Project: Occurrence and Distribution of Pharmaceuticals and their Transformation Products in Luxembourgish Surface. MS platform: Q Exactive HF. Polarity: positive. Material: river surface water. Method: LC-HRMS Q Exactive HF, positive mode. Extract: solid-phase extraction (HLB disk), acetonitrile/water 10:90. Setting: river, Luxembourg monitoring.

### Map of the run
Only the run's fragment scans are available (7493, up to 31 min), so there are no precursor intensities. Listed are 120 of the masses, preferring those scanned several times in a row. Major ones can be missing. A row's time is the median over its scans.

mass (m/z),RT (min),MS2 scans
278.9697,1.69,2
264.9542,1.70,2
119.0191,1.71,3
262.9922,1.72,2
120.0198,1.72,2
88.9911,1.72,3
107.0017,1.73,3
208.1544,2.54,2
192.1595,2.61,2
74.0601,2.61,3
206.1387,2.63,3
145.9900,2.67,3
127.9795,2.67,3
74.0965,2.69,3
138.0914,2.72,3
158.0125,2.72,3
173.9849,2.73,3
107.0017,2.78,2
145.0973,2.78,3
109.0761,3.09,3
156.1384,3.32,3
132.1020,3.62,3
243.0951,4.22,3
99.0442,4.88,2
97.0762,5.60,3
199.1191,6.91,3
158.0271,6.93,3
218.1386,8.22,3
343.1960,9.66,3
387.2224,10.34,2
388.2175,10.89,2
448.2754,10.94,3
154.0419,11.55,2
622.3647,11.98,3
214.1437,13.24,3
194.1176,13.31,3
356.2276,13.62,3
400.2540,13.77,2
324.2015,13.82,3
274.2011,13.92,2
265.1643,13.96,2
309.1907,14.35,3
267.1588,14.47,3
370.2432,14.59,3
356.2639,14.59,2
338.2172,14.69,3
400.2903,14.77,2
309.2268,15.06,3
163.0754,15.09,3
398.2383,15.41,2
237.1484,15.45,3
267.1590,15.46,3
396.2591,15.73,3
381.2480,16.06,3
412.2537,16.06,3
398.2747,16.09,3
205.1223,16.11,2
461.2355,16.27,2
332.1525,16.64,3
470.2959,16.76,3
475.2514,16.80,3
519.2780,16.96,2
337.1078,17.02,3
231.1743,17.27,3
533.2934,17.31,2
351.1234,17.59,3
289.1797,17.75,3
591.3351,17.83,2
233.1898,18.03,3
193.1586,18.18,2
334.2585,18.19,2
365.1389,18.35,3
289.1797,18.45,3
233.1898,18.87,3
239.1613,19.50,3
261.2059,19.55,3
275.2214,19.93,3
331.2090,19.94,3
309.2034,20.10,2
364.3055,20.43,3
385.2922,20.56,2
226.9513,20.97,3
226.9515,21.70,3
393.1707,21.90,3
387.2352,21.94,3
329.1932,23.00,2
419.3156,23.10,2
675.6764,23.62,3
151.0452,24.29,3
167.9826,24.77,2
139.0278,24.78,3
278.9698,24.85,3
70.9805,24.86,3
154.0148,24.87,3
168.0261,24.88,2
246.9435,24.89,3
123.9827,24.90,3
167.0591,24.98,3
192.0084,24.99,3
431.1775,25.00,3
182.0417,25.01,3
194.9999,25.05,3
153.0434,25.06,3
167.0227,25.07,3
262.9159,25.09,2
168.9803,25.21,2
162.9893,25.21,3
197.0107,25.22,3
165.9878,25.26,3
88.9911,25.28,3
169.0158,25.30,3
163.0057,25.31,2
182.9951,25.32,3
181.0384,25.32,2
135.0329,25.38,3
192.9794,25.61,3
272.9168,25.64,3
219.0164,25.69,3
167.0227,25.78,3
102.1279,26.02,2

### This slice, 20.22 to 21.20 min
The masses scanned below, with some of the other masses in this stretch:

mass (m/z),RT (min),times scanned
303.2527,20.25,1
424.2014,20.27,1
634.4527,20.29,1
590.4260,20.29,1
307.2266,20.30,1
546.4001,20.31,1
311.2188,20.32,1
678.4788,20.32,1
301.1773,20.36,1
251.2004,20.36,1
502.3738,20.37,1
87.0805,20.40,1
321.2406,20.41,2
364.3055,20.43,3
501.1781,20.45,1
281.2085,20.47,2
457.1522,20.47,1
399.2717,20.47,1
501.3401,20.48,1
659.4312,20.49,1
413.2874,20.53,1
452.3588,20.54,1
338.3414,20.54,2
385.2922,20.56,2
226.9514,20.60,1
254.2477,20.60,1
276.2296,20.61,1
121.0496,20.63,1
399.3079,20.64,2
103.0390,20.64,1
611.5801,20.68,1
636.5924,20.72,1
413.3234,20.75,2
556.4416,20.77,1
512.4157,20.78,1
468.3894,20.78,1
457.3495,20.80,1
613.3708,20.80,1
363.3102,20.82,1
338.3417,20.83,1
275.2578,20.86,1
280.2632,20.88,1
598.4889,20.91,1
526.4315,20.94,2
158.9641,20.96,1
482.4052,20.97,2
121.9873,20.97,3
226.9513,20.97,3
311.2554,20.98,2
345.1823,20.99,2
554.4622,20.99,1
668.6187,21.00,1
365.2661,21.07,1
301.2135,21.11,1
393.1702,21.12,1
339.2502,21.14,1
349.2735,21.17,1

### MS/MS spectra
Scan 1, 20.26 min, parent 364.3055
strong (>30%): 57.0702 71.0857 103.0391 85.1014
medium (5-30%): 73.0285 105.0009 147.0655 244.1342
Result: Ion formula probably C19H42NO5+.
Ranked candidates for C19H38O5 [M+NH4]+:
- 2-[2-(2-tridecoxyethoxy)ethoxy]acetic acid, CCCCCCCCCCCCCOCCOCCOCC(=O)O 0.48
- something else 0.52
Annotated peaks:
- 147.0655 C6H11O4+
- 103.0391 C4H7O3+
- 85.1014 C6H13+
- 73.0285 C3H5O2+
- 71.0857 C5H11+
- 57.0702 C4H9+

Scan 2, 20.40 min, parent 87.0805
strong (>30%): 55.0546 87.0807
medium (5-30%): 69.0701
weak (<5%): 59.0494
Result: Likely formula C5H10O ([M+H]+, ion C5H11O+). Class: Organooxygen compounds.
Ranked candidates for C5H10O [M+H]+:
- Pentanal, CCCCC=O 0.06
- 2-Pentanone, CCCC(C)=O 0.05
- Isovaleraldehyde, CC(C)CC=O 0.05
- something else 0.84
Annotated peaks:
- 87.0807 C5H11O+ precursor
- 69.0701 C5H9+ (loss of H2O)
- 59.0494 C3H7O+ (loss of C2H4)
- 55.0546 C4H7+ (loss of CH4O)

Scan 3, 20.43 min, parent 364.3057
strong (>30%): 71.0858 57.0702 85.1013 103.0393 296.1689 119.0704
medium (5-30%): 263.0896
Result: Likely formula C19H38O5 ([M+NH4]+, ion C19H42NO5+).
Ranked candidates for C19H38O5 [M+NH4]+:
- 2-[2-(2-tridecoxyethoxy)ethoxy]acetic acid, CCCCCCCCCCCCCOCCOCCOCC(=O)O 0.48
- something else 0.52
Annotated peaks:
- 119.0704 C5H11O3+
- 103.0393 C4H7O3+
- 85.1013 C6H13+
- 71.0858 C5H11+
- 57.0702 C4H9+

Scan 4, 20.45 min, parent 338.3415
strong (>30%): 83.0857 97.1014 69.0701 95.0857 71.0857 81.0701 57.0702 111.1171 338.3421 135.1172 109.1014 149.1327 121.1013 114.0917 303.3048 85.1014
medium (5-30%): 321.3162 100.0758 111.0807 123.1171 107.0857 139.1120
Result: Likely formula C22H43NO ([M+H]+, ion C22H44NO+). Class: Fatty Acyls.
Annotated peaks:
- 338.3421 C22H44NO+ precursor
- 321.3162 C22H41O+ (loss of NH3)
- 303.3048 C22H39+ (loss of H2O + NH3)
- 149.1327 C11H17+
- 139.1120 C9H15O+
- 135.1172 C10H15+
- 123.1171 C9H15+
- 121.1013 C9H13+
- 114.0917 C6H12NO+
- 111.1171 C8H15+
- 111.0807 C7H11O+
- 109.1014 C8H13+
- 107.0857 C8H11+
- 100.0758 C5H10NO+
- 97.1014 C7H13+
- 95.0857 C7H11+
- 85.1014 C6H13+
- 83.0857 C6H11+
- 81.0701 C6H9+
- 71.0857 C5H11+
- 69.0701 C5H9+
- 57.0702 C4H9+

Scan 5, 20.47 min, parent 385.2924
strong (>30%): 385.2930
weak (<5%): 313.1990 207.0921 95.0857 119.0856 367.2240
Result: Likely formula C20H42O5 ([M+Na]+, ion C20H42NaO5+). Class: Organooxygen compounds. Another ion of the same compound would help confirm this.
Annotated peaks:
- 385.2930 C20H42NaO5+ precursor
- 313.1990 C15H30NaO5+ (loss of C5H12)
- 119.0856 C9H11+
- 95.0857 C7H11+

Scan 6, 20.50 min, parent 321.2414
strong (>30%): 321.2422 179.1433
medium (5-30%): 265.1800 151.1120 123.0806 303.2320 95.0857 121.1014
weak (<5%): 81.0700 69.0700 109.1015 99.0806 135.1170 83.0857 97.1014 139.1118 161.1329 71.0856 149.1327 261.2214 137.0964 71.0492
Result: Ion formula C20H33O3+; adduct and structure open.
Annotated peaks:
- 321.2422 C20H33O3+ precursor
- 303.2320 C20H31O2+ (loss of H2O)
- 265.1800 C16H25O3+ (loss of C4H8)
- 261.2214 C18H29O+ (loss of C2H4O2)
- 179.1433 C12H19O+
- 161.1329 C12H17+
- 151.1120 C10H15O+
- 149.1327 C11H17+
- 139.1118 C9H15O+
- 137.0964 C9H13O+
- 135.1170 C10H15+
- 123.0806 C8H11O+
- 121.1014 C9H13+
- 109.1015 C8H13+
- 99.0806 C6H11O+
- 97.1014 C7H13+
- 95.0857 C7H11+
- 83.0857 C6H11+
- 81.0700 C6H9+
- 71.0856 C5H11+
- 71.0492 C4H7O+
- 69.0700 C5H9+

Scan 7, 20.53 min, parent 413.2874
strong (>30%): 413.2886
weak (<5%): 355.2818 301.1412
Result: Likely formula C21H42O6 ([M+Na]+, ion C21H42NaO6+). Another ion of the same compound would help confirm this.
Annotated peaks:
- 413.2886 C21H42NaO6+ precursor
- 355.2818 C19H40NaO4+ (loss of C2H2O2)

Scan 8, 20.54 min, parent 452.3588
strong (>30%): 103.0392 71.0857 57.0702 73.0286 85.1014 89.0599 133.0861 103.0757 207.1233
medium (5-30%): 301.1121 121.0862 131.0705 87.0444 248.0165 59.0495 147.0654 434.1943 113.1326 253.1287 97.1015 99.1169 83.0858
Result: Likely formula C23H46O7 ([M+NH4]+, ion C23H50NO7+). Class: Carboxylic acids and derivatives.
Annotated peaks:
- 253.1287 C10H21O7+
- 207.1233 C9H19O5+
- 147.0654 C6H11O4+
- 133.0861 C6H13O3+
- 131.0705 C6H11O3+
- 121.0862 C5H13O3+
- 113.1326 C8H17+
- 103.0757 C5H11O2+
- 103.0392 C4H7O3+
- 99.1169 C7H15+
- 97.1015 C7H13+
- 89.0599 C4H9O2+
- 87.0444 C4H7O2+
- 85.1014 C6H13+
- 83.0858 C6H11+
- 73.0286 C3H5O2+
- 71.0857 C5H11+
- 59.0495 C3H7O+
- 57.0702 C4H9+

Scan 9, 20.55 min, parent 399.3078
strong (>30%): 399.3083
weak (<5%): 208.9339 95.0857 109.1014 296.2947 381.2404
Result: Ion formula C21H44NaO5+; adduct and structure open. Another ion of the same compound would help confirm this.

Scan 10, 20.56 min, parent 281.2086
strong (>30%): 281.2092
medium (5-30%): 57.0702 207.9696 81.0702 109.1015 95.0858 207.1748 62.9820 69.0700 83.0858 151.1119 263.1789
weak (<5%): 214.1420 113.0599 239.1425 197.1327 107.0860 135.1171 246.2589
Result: Fragments with one fitting formula: 83.0858 C6H11+, 81.0702 C6H9+, 69.0700 C5H9+, 57.0702 C4H9+.

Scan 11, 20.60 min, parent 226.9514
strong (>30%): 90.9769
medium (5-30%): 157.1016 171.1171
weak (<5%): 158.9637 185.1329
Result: Reads as salt cluster ion.

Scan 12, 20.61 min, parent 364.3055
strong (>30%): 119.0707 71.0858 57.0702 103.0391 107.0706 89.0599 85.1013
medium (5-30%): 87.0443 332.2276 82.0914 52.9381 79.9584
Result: Likely formula C19H38O5 ([M+NH4]+, ion C19H42NO5+).
Ranked candidates for C19H38O5 [M+NH4]+:
- 2-[2-(2-tridecoxyethoxy)ethoxy]acetic acid, CCCCCCCCCCCCCOCCOCCOCC(=O)O 0.36
- something else 0.64
Annotated peaks:
- 119.0707 C5H11O3+
- 107.0706 C4H11O3+
- 103.0391 C4H7O3+
- 87.0443 C4H7O2+
- 85.1013 C6H13+
- 71.0858 C5H11+
- 57.0702 C4H9+

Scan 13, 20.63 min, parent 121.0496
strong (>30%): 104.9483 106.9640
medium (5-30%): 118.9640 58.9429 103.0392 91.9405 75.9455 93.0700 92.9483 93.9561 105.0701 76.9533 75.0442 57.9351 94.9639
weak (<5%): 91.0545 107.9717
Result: Likely formula C4H8O4 ([M+H]+, ion C4H9O4+). Much of the strong signal is not assigned to this ion.

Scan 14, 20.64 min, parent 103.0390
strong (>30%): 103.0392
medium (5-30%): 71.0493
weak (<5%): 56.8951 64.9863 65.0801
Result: Likely formula C4H6O3 ([M+H]+, ion C4H7O3+).

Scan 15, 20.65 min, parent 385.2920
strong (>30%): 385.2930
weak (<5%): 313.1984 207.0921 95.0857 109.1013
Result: Tentatively 3,6,9,12-Tetraoxatetracosan-1-ol, CCCCCCCCCCCCOCCOCCOCCOCCO or a related isomer (C20H42O5, [M+Na]+). Another ion of the same compound would help confirm this.
Annotated peaks:
- 385.2930 C20H42NaO5+ precursor
- 313.1984 C15H30NaO5+ (loss of C5H12)
- 109.1013 C8H13+
- 95.0857 C7H11+

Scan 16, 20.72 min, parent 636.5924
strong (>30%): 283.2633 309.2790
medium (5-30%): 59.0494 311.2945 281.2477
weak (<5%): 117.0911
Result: Ion formula probably C40H78NO4+. Class: Fatty Acyls.
Annotated peaks:
- 311.2945 C20H39O2+
- 309.2790 C20H37O2+
- 283.2633 C18H35O2+
- 281.2477 C18H33O2+
- 117.0911 C6H13O2+
- 59.0494 C3H7O+

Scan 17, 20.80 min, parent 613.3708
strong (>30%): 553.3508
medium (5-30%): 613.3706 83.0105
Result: Likely formula C34H54O8 ([M+Na]+, ion C34H54NaO8+).
Annotated peaks:
- 613.3706 C34H54NaO8+ precursor
- 553.3508 C32H50NaO6+ (loss of C2H4O2)
- 83.0105 C2H4NaO2+

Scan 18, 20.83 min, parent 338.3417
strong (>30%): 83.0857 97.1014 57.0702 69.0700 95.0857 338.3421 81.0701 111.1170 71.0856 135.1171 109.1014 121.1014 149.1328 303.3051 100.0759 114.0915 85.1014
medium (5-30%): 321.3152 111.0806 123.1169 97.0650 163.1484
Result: Likely formula C22H43NO ([M+H]+, ion C22H44NO+). Class: Fatty Acyls.
Annotated peaks:
- 338.3421 C22H44NO+ precursor
- 321.3152 C22H41O+ (loss of NH3)
- 303.3051 C22H39+ (loss of H2O + NH3)
- 163.1484 C12H19+
- 149.1328 C11H17+
- 135.1171 C10H15+
- 123.1169 C9H15+
- 121.1014 C9H13+
- 114.0915 C6H12NO+
- 111.1170 C8H15+
- 111.0806 C7H11O+
- 109.1014 C8H13+
- 100.0759 C5H10NO+
- 97.1014 C7H13+
- 97.0650 C6H9O+
- 95.0857 C7H11+
- 85.1014 C6H13+
- 83.0857 C6H11+
- 81.0701 C6H9+
- 71.0856 C5H11+
- 69.0700 C5H9+
- 57.0702 C4H9+

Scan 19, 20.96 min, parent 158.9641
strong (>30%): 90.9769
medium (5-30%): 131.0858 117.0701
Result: Reads as salt cluster ion.

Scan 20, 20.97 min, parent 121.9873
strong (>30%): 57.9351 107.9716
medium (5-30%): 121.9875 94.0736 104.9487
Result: Reads as inorganic or metal-containing ion.

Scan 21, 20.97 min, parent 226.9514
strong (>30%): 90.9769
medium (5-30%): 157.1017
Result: Reads as salt cluster ion.

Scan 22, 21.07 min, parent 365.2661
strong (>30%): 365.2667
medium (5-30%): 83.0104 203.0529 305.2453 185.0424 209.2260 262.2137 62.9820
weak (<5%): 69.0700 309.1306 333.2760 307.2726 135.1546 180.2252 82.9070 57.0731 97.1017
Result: Likely formula C20H38O4 ([M+Na]+, ion C20H38NaO4+).
Annotated peaks:
- 365.2667 C20H38NaO4+ precursor
- 305.2453 C18H34NaO2+ (loss of C2H4O2)
- 209.2260 C15H29+
- 97.1017 C7H13+
- 83.0104 C2H4NaO2+
- 69.0700 C5H9+

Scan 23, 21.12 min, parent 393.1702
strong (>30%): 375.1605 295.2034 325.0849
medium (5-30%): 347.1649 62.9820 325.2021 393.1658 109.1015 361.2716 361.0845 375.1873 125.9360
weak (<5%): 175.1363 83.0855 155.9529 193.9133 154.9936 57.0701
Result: Ion formula probably C19H30NaO5S+.
Ranked candidates for C19H30O5S [M+Na]+:
- epiandrosterone sulfate, CC12CCC3C(CCC4CC(OS(=O)(=O)O)CCC43C)C1CCC2=O 0.19
- something else 0.81
Annotated peaks:
- 375.1605 C19H28NaO4S+ (loss of H2O)
- 347.1649 C18H28NaO3S+ (loss of CH2O2)
- 325.2021 C18H29O5+ (loss of CHNaS)
- 295.2034 C19H28NaO+ (loss of H2O4S)
- 109.1015 C8H13+
- 83.0855 C6H11+
- 57.0701 C4H9+

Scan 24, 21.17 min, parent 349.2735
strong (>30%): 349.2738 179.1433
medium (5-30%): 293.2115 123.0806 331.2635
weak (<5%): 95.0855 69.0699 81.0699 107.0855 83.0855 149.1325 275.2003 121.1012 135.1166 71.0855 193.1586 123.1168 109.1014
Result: Ion formula C22H37O3+; adduct and structure open.
Annotated peaks:
- 349.2738 C22H37O3+ precursor
- 331.2635 C22H35O2+ (loss of H2O)
- 293.2115 C18H29O3+ (loss of C4H8)
- 275.2003 C18H27O2+ (loss of C4H10O)
- 193.1586 C13H21O+
- 179.1433 C12H19O+
- 149.1325 C11H17+
- 135.1166 C10H15+
- 123.1168 C9H15+
- 123.0806 C8H11O+
- 121.1012 C9H13+
- 109.1014 C8H13+
- 107.0855 C8H11+
- 95.0855 C7H11+
- 83.0855 C6H11+
- 81.0699 C6H9+
- 71.0855 C5H11+
- 69.0699 C5H9+

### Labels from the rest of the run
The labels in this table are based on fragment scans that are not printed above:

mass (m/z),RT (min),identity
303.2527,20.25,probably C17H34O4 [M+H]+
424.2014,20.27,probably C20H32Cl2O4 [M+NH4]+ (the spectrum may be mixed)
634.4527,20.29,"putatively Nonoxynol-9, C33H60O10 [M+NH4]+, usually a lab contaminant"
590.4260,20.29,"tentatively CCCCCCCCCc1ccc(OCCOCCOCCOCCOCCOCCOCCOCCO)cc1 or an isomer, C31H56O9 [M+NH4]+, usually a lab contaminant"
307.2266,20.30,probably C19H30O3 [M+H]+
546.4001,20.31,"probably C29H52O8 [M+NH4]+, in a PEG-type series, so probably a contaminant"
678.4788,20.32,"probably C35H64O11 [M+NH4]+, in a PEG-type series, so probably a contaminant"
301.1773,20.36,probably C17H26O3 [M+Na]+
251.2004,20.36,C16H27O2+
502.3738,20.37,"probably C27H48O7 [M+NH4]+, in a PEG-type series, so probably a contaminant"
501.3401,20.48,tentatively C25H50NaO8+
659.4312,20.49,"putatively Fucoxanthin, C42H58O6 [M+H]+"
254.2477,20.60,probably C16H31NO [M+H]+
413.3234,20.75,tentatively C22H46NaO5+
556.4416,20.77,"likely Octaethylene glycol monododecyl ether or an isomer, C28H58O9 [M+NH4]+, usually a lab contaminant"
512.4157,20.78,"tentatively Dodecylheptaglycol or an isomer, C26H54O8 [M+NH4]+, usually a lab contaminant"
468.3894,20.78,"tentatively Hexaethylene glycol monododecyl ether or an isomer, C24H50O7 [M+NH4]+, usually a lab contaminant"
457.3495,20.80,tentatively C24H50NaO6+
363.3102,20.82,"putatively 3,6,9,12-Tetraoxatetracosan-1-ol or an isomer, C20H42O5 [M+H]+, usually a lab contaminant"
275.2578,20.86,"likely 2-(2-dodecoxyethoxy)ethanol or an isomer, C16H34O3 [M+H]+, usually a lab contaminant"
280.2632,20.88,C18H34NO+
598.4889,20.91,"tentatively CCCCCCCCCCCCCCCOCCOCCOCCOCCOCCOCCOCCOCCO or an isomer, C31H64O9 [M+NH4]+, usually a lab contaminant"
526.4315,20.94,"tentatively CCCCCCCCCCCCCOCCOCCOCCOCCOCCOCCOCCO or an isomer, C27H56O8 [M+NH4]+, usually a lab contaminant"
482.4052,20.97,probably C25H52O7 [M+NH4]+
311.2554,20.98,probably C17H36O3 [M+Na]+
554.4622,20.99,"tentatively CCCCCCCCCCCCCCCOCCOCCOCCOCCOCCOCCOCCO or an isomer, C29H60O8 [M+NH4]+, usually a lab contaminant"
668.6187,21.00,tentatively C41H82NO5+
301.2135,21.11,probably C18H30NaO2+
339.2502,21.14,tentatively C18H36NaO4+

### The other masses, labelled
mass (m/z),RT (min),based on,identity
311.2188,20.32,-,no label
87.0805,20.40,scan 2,probably C5H10O [M+H]+
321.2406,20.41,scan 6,C20H33O3+
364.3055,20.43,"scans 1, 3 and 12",probably C19H38O5 [M+NH4]+
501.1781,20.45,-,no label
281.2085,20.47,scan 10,no label
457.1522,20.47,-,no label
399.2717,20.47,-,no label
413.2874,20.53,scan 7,probably C21H42O6 [M+Na]+
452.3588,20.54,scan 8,probably C23H46O7 [M+NH4]+
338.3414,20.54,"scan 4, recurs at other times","probably C22H43NO [M+H]+ (perhaps background, or a peak's tail)"
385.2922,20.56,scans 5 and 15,"tentatively 3,6,9,12-Tetraoxatetracosan-1-ol or an isomer, C20H42O5 [M+Na]+, usually a lab contaminant"
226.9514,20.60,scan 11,probably a salt cluster ion
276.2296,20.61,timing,probably [M+Na]+ of the molecule that gives 254.2477 (C16H31NO)
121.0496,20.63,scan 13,probably C4H8O4 [M+H]+ (the spectrum may be mixed)
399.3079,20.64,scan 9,probably C21H44NaO5+
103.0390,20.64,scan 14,probably C4H6O3 [M+H]+
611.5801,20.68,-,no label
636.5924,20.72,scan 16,tentatively C40H78NO4+
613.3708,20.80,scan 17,probably C34H54O8 [M+Na]+
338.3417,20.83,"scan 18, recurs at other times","probably C22H43NO [M+H]+ (perhaps background, or a peak's tail)"
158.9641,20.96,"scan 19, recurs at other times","probably a salt cluster ion (perhaps background, or a peak's tail)"
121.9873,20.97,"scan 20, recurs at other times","probably an inorganic or metal-containing ion (perhaps background, or a peak's tail)"
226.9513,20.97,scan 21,probably a salt cluster ion
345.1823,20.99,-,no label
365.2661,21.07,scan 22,probably C20H38O4 [M+Na]+
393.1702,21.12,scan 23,tentatively C19H30NaO5S+
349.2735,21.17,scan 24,C22H37O3+

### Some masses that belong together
- At 20.60 min, 2 masses probably come from one molecule, C16H31NO: 254.2477 [M+H]+ and 276.2296 [M+Na]+.